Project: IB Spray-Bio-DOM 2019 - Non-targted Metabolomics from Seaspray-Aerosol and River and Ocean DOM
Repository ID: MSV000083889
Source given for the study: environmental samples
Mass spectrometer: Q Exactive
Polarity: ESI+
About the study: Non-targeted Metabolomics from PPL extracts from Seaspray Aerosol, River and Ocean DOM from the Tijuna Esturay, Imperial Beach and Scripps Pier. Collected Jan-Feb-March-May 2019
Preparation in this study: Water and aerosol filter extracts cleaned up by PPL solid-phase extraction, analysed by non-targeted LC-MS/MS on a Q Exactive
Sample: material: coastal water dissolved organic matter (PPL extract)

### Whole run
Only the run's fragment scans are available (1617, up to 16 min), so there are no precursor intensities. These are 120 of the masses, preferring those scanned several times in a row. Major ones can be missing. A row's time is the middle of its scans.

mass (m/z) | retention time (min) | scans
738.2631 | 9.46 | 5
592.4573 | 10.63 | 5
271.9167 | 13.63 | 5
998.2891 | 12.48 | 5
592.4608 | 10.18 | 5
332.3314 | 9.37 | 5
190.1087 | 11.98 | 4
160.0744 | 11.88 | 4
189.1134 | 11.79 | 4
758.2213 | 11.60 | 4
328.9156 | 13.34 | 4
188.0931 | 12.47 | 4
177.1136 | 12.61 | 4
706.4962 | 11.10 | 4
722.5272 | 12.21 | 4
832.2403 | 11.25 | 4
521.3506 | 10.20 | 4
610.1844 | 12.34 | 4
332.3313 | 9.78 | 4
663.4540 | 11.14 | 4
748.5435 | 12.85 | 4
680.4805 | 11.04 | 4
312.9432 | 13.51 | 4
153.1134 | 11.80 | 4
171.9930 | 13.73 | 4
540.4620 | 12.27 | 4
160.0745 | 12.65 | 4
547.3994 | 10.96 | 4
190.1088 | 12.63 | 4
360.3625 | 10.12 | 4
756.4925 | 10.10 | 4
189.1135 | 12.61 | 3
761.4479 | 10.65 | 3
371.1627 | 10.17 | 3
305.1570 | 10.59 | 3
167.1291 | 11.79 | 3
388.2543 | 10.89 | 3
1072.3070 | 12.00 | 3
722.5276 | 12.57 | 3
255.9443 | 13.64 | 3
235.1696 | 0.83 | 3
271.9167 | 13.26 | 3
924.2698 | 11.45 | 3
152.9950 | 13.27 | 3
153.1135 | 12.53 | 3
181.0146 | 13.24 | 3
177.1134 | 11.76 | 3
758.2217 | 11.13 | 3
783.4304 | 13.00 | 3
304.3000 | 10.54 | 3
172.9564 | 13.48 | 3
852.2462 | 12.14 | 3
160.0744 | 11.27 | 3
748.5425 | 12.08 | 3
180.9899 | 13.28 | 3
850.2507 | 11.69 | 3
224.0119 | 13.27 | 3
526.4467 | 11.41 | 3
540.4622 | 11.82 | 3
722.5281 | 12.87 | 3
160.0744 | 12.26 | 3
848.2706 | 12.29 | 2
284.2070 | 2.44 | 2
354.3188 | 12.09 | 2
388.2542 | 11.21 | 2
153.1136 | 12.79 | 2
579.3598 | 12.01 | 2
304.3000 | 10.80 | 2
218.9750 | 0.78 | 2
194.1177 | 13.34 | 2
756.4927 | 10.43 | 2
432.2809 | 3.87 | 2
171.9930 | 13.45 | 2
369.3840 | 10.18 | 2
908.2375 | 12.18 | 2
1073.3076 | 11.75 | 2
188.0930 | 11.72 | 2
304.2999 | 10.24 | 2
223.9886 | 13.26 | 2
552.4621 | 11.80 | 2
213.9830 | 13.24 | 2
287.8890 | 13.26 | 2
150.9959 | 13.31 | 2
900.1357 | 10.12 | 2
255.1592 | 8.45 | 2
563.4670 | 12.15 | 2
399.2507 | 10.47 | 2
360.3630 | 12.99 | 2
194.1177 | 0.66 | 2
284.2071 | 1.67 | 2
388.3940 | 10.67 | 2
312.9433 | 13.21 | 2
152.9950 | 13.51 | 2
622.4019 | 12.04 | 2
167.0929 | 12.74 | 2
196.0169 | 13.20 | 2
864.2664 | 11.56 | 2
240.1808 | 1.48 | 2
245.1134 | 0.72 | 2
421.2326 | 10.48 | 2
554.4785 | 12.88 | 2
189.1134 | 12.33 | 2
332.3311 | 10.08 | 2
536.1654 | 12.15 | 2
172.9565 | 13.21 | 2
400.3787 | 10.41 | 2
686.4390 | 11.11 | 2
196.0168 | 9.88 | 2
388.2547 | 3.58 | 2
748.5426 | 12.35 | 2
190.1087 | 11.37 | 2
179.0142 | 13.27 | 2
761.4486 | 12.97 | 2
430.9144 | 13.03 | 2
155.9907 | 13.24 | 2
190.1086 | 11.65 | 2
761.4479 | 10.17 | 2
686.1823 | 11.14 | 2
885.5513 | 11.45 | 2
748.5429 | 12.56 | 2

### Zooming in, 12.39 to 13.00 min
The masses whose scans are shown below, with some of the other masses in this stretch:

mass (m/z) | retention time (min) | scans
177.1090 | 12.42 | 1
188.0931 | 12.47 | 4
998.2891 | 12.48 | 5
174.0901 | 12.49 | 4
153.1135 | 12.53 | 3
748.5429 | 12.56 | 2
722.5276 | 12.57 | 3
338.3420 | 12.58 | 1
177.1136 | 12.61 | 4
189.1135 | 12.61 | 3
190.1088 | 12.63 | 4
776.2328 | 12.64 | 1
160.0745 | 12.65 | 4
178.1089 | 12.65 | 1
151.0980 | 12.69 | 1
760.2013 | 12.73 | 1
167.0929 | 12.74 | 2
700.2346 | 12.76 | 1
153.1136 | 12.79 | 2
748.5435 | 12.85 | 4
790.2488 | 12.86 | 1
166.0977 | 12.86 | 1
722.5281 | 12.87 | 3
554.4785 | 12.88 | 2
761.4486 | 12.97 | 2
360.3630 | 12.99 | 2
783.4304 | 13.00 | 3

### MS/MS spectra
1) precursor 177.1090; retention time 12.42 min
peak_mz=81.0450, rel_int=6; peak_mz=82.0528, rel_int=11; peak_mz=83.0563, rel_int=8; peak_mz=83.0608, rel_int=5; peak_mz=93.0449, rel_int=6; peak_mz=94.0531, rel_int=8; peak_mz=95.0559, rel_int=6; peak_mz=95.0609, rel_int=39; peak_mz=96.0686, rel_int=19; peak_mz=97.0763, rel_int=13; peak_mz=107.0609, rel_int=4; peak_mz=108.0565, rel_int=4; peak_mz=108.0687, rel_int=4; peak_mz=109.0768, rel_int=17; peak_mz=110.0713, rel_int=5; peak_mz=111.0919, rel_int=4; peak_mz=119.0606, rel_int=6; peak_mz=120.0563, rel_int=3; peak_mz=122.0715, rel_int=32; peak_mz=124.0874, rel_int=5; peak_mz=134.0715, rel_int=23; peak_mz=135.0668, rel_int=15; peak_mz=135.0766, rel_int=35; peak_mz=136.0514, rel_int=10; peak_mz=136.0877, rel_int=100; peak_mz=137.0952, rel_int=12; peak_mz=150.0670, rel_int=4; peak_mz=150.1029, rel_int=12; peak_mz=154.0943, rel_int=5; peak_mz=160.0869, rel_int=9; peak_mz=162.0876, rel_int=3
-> Formula: undetermined. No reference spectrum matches.

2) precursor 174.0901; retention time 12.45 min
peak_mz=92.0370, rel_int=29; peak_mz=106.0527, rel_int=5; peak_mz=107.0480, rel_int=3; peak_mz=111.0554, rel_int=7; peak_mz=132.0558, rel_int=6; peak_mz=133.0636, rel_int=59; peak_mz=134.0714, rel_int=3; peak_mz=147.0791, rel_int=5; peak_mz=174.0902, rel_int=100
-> Small ions: 134.0714 C7H8N3+, 132.0558 C7H6N3+. Formula: undetermined. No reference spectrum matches.

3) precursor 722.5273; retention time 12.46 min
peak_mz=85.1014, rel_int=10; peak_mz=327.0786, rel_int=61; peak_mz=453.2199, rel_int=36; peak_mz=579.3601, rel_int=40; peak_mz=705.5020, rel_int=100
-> Tentative composition C45H73NO4P+.
Possible structures for C45H69O4P [M+NH4]+ (probability):
  tris(4-nonylphenyl) phosphate, CCCCCCCCCc1ccc(OP(=O)(Oc2ccc(CCCCCCCCC)cc2)Oc2ccc(CCCCCCCCC)cc2)cc1: 20%
  tris(2-nonylphenyl) phosphate, CCCCCCCCCc1ccccc1OP(=O)(Oc1ccccc1CCCCCCCCC)Oc1ccccc1CCCCCCCCC: 5%
  (3-nonylphenyl) bis(4-nonylphenyl) phosphate, CCCCCCCCCc1ccc(OP(=O)(Oc2ccc(CCCCCCCCC)cc2)Oc2cccc(CCCCCCCCC)c2)cc1: 3%
  CC(C)CCCCCCc1ccc(OP(=O)(Oc2ccc(CCCCCCC(C)C)cc2)Oc2ccc(CCCCCCC(C)C)cc2)cc1 (in silico): 3%
  none of these: 69%
Fragment ions:
  85.1014 C6H13+
  327.0786 C18H16O4P+
  453.2199 C27H34O4P+
  579.3601 C36H52O4P+
  705.5020 C45H70O4P+

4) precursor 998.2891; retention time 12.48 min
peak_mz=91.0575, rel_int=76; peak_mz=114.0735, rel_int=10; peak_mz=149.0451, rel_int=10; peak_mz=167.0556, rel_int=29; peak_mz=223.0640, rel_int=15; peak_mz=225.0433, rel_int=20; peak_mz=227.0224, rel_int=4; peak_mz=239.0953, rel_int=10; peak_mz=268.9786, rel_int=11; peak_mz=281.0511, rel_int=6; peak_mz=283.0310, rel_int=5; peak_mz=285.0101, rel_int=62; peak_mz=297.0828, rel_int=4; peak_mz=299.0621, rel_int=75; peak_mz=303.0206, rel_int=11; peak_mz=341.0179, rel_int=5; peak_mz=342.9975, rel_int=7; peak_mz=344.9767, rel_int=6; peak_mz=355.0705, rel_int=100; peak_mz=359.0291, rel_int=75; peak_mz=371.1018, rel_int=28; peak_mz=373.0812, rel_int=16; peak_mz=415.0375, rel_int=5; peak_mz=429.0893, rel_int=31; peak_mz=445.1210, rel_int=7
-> Likely siloxane background ion.

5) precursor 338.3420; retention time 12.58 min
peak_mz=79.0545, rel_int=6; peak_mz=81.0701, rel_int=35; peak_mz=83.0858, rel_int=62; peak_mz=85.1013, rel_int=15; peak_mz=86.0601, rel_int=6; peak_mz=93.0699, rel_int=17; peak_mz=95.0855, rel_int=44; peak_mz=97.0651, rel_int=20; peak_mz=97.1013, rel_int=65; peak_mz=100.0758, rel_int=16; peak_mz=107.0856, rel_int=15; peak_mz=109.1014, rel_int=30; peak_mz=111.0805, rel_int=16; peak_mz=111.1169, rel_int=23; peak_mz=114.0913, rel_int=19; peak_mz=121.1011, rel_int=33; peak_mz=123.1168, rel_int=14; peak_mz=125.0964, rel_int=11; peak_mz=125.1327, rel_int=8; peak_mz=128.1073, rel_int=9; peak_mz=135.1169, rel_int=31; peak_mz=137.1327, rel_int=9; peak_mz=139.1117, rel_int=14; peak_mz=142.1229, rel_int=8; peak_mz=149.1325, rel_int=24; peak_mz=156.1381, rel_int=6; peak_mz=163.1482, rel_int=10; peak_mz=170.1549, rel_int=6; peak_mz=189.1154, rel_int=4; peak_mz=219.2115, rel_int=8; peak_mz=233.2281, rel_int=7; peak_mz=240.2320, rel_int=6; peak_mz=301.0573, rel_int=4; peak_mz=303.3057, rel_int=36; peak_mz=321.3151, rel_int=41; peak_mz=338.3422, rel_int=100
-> Likely formula C22H43NO ([M+H]+, ion C22H44NO+).
Fragment ions:
  79.0545 C6H7+
  81.0701 C6H9+
  83.0858 C6H11+
  85.1013 C6H13+
  86.0601 C4H8NO+
  93.0699 C7H9+
  95.0855 C7H11+
  97.0651 C6H9O+
  97.1013 C7H13+
  100.0758 C5H10NO+
  107.0856 C8H11+
  109.1014 C8H13+
  111.0805 C7H11O+
  111.1169 C8H15+
  114.0913 C6H12NO+
  121.1011 C9H13+
  123.1168 C9H15+
  125.0964 C8H13O+
  125.1327 C9H17+
  128.1073 C7H14NO+
  135.1169 C10H15+
  137.1327 C10H17+
  139.1117 C9H15O+
  142.1229 C8H16NO+
  149.1325 C11H17+
  156.1381 C9H18NO+
  163.1482 C12H19+
  170.1549 C10H20NO+
  240.2320 C15H30NO+
  303.3057 C22H39+
  321.3151 C22H41O+
  338.3422 C22H44NO+ (precursor)

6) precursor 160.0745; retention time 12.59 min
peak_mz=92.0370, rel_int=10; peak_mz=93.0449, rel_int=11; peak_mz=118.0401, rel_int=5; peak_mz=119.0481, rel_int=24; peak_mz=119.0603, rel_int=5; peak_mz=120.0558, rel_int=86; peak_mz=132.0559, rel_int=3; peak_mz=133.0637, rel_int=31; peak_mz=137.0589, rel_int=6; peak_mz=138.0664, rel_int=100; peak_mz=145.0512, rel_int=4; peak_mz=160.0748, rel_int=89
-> Neutral losses: HCN to 133.0637. Small ions: 120.0558 C6H6N3+, 118.0401 C6H4N3+, 93.0449 C5H5N2+. Formula: undetermined. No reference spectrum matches.

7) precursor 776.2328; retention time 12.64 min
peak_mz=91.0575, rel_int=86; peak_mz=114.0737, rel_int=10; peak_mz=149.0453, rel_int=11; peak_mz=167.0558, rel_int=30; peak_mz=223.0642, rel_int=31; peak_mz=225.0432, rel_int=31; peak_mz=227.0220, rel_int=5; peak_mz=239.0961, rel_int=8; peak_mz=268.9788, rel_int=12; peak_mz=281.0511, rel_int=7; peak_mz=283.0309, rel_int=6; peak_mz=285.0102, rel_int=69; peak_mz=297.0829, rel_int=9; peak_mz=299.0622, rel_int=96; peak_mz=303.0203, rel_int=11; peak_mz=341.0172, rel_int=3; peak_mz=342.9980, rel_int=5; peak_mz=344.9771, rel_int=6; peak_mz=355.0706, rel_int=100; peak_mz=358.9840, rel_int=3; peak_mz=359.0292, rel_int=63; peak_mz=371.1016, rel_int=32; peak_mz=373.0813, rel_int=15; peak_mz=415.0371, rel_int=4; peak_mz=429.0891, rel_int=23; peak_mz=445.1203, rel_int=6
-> Likely siloxane background ion.

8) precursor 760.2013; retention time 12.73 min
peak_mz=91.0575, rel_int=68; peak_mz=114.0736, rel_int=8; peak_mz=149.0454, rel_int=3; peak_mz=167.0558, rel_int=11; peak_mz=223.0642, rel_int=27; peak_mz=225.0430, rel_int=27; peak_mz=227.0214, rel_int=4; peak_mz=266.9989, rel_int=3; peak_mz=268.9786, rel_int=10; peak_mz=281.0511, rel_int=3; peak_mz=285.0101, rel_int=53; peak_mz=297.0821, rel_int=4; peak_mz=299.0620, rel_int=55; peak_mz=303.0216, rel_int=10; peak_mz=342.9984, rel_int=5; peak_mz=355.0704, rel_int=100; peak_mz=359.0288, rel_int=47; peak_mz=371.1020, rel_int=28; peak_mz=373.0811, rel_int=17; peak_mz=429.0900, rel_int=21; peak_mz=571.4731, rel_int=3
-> Likely siloxane background ion.

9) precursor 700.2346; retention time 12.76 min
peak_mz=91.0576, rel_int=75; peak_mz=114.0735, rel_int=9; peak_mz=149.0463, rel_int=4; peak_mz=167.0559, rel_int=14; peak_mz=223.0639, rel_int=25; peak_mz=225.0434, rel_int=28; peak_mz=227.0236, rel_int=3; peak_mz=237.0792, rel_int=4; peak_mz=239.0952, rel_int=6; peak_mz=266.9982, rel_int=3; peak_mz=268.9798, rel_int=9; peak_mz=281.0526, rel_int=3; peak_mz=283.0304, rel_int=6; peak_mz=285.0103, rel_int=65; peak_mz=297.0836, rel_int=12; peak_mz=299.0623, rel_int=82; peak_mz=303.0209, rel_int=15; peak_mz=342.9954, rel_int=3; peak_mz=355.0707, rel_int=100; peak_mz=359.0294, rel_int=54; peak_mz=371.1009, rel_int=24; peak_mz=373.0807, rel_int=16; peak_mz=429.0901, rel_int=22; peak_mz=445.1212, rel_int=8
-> Likely siloxane background ion.

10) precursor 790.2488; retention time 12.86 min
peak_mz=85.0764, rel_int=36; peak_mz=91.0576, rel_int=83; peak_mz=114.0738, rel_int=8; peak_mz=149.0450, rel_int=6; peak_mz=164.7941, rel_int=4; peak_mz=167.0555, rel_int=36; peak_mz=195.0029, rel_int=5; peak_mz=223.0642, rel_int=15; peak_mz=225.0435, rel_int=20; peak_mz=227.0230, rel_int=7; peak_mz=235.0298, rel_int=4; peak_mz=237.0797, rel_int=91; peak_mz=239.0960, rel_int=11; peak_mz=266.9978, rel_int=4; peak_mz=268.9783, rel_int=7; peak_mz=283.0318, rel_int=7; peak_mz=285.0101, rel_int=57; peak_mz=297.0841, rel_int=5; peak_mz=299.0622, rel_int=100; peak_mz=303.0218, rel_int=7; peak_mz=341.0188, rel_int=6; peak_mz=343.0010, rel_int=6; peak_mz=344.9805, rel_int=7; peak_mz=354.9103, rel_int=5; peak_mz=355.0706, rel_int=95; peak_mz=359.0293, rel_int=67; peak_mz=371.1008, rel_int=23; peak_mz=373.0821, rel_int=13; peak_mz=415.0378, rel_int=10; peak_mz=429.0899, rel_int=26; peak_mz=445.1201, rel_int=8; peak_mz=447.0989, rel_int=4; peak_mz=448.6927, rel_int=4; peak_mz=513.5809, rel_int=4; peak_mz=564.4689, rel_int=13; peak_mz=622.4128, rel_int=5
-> Likely siloxane background ion.

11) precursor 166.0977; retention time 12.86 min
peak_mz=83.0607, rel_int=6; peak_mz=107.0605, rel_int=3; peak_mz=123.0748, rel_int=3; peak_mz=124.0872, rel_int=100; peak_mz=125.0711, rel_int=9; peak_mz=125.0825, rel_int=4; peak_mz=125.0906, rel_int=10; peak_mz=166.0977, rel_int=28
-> Likely formula C8H11N3O ([M+H]+, ion C8H12N3O+).
Possible structures for C8H11N3O [M+H]+ (probability):
  N-(2,5-dimethylpyrimidin-4-yl)acetamide, CC(=O)Nc1nc(C)ncc1C (in silico): 9%
  CC(=O)Nc1cnc(C)nc1C (in silico): 4%
  CC(=O)Nc1nc(C)cnc1C (in silico): 4%
  none of these: 83%
Fragment ions:
  83.0607 C4H7N2+
  124.0872 C6H10N3+
  125.0711 C6H9N2O+
  166.0977 C8H12N3O+ (precursor)

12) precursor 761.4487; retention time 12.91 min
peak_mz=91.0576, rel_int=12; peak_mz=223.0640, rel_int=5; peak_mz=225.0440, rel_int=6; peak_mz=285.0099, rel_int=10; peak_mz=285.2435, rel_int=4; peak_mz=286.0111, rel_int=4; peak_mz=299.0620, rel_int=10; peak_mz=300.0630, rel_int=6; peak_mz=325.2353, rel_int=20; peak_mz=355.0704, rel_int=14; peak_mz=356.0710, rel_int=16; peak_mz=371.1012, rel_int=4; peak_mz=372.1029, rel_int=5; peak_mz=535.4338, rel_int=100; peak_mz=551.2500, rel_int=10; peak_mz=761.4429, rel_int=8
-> Tentatively the lipid SQDG 28:0 (C37H70O12S, [M+Na]+). A better scan would help confirm this.
Fragment ions:
  91.0576 C4H11S+
  223.0640 C8H15O5S+
  285.0099 C7H9O12+
  285.2435 C17H33O3+
  299.0620 C9H15O11+
  325.2353 C17H34NaO4+
  355.0704 C12H19O10S+
  371.1012 C13H23O10S+
  535.4338 C31H60NaO5+
  551.2500 C23H44NaO11S+
  761.4429 C37H70NaO12S+ (precursor)

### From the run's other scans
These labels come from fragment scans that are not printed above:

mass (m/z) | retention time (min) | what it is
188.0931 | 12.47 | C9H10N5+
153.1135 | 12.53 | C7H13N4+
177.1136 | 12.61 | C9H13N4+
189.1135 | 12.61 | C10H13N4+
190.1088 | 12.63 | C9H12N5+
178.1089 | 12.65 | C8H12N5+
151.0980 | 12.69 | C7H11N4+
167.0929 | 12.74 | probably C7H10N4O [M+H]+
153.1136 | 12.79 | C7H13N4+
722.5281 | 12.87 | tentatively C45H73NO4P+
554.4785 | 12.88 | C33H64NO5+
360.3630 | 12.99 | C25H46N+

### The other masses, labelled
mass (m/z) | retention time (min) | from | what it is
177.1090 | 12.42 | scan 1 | unassigned
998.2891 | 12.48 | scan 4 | probably a siloxane background ion
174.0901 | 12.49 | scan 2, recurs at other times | unassigned (perhaps background, or a peak's tail)
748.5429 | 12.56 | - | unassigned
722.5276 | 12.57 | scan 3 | tentatively C45H73NO4P+
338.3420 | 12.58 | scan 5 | probably C22H43NO [M+H]+
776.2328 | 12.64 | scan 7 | probably a siloxane background ion
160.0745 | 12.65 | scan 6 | unassigned
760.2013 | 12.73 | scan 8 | probably a siloxane background ion
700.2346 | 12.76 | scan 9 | probably a siloxane background ion
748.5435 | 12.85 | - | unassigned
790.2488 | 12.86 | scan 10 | probably a siloxane background ion
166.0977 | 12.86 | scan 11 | probably C8H11N3O [M+H]+
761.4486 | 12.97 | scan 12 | tentatively SQDG 28:0, C37H70O12S [M+Na]+
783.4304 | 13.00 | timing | probably [M+2Na-H]+ of the molecule that gives 761.4486 (tentatively SQDG 28:0)

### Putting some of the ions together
- At 12.97 min, 2 masses probably come from one molecule, tentatively SQDG 28:0 (C37H70O12S): 761.4486 [M+Na]+ and 783.4304 [M+2Na-H]+.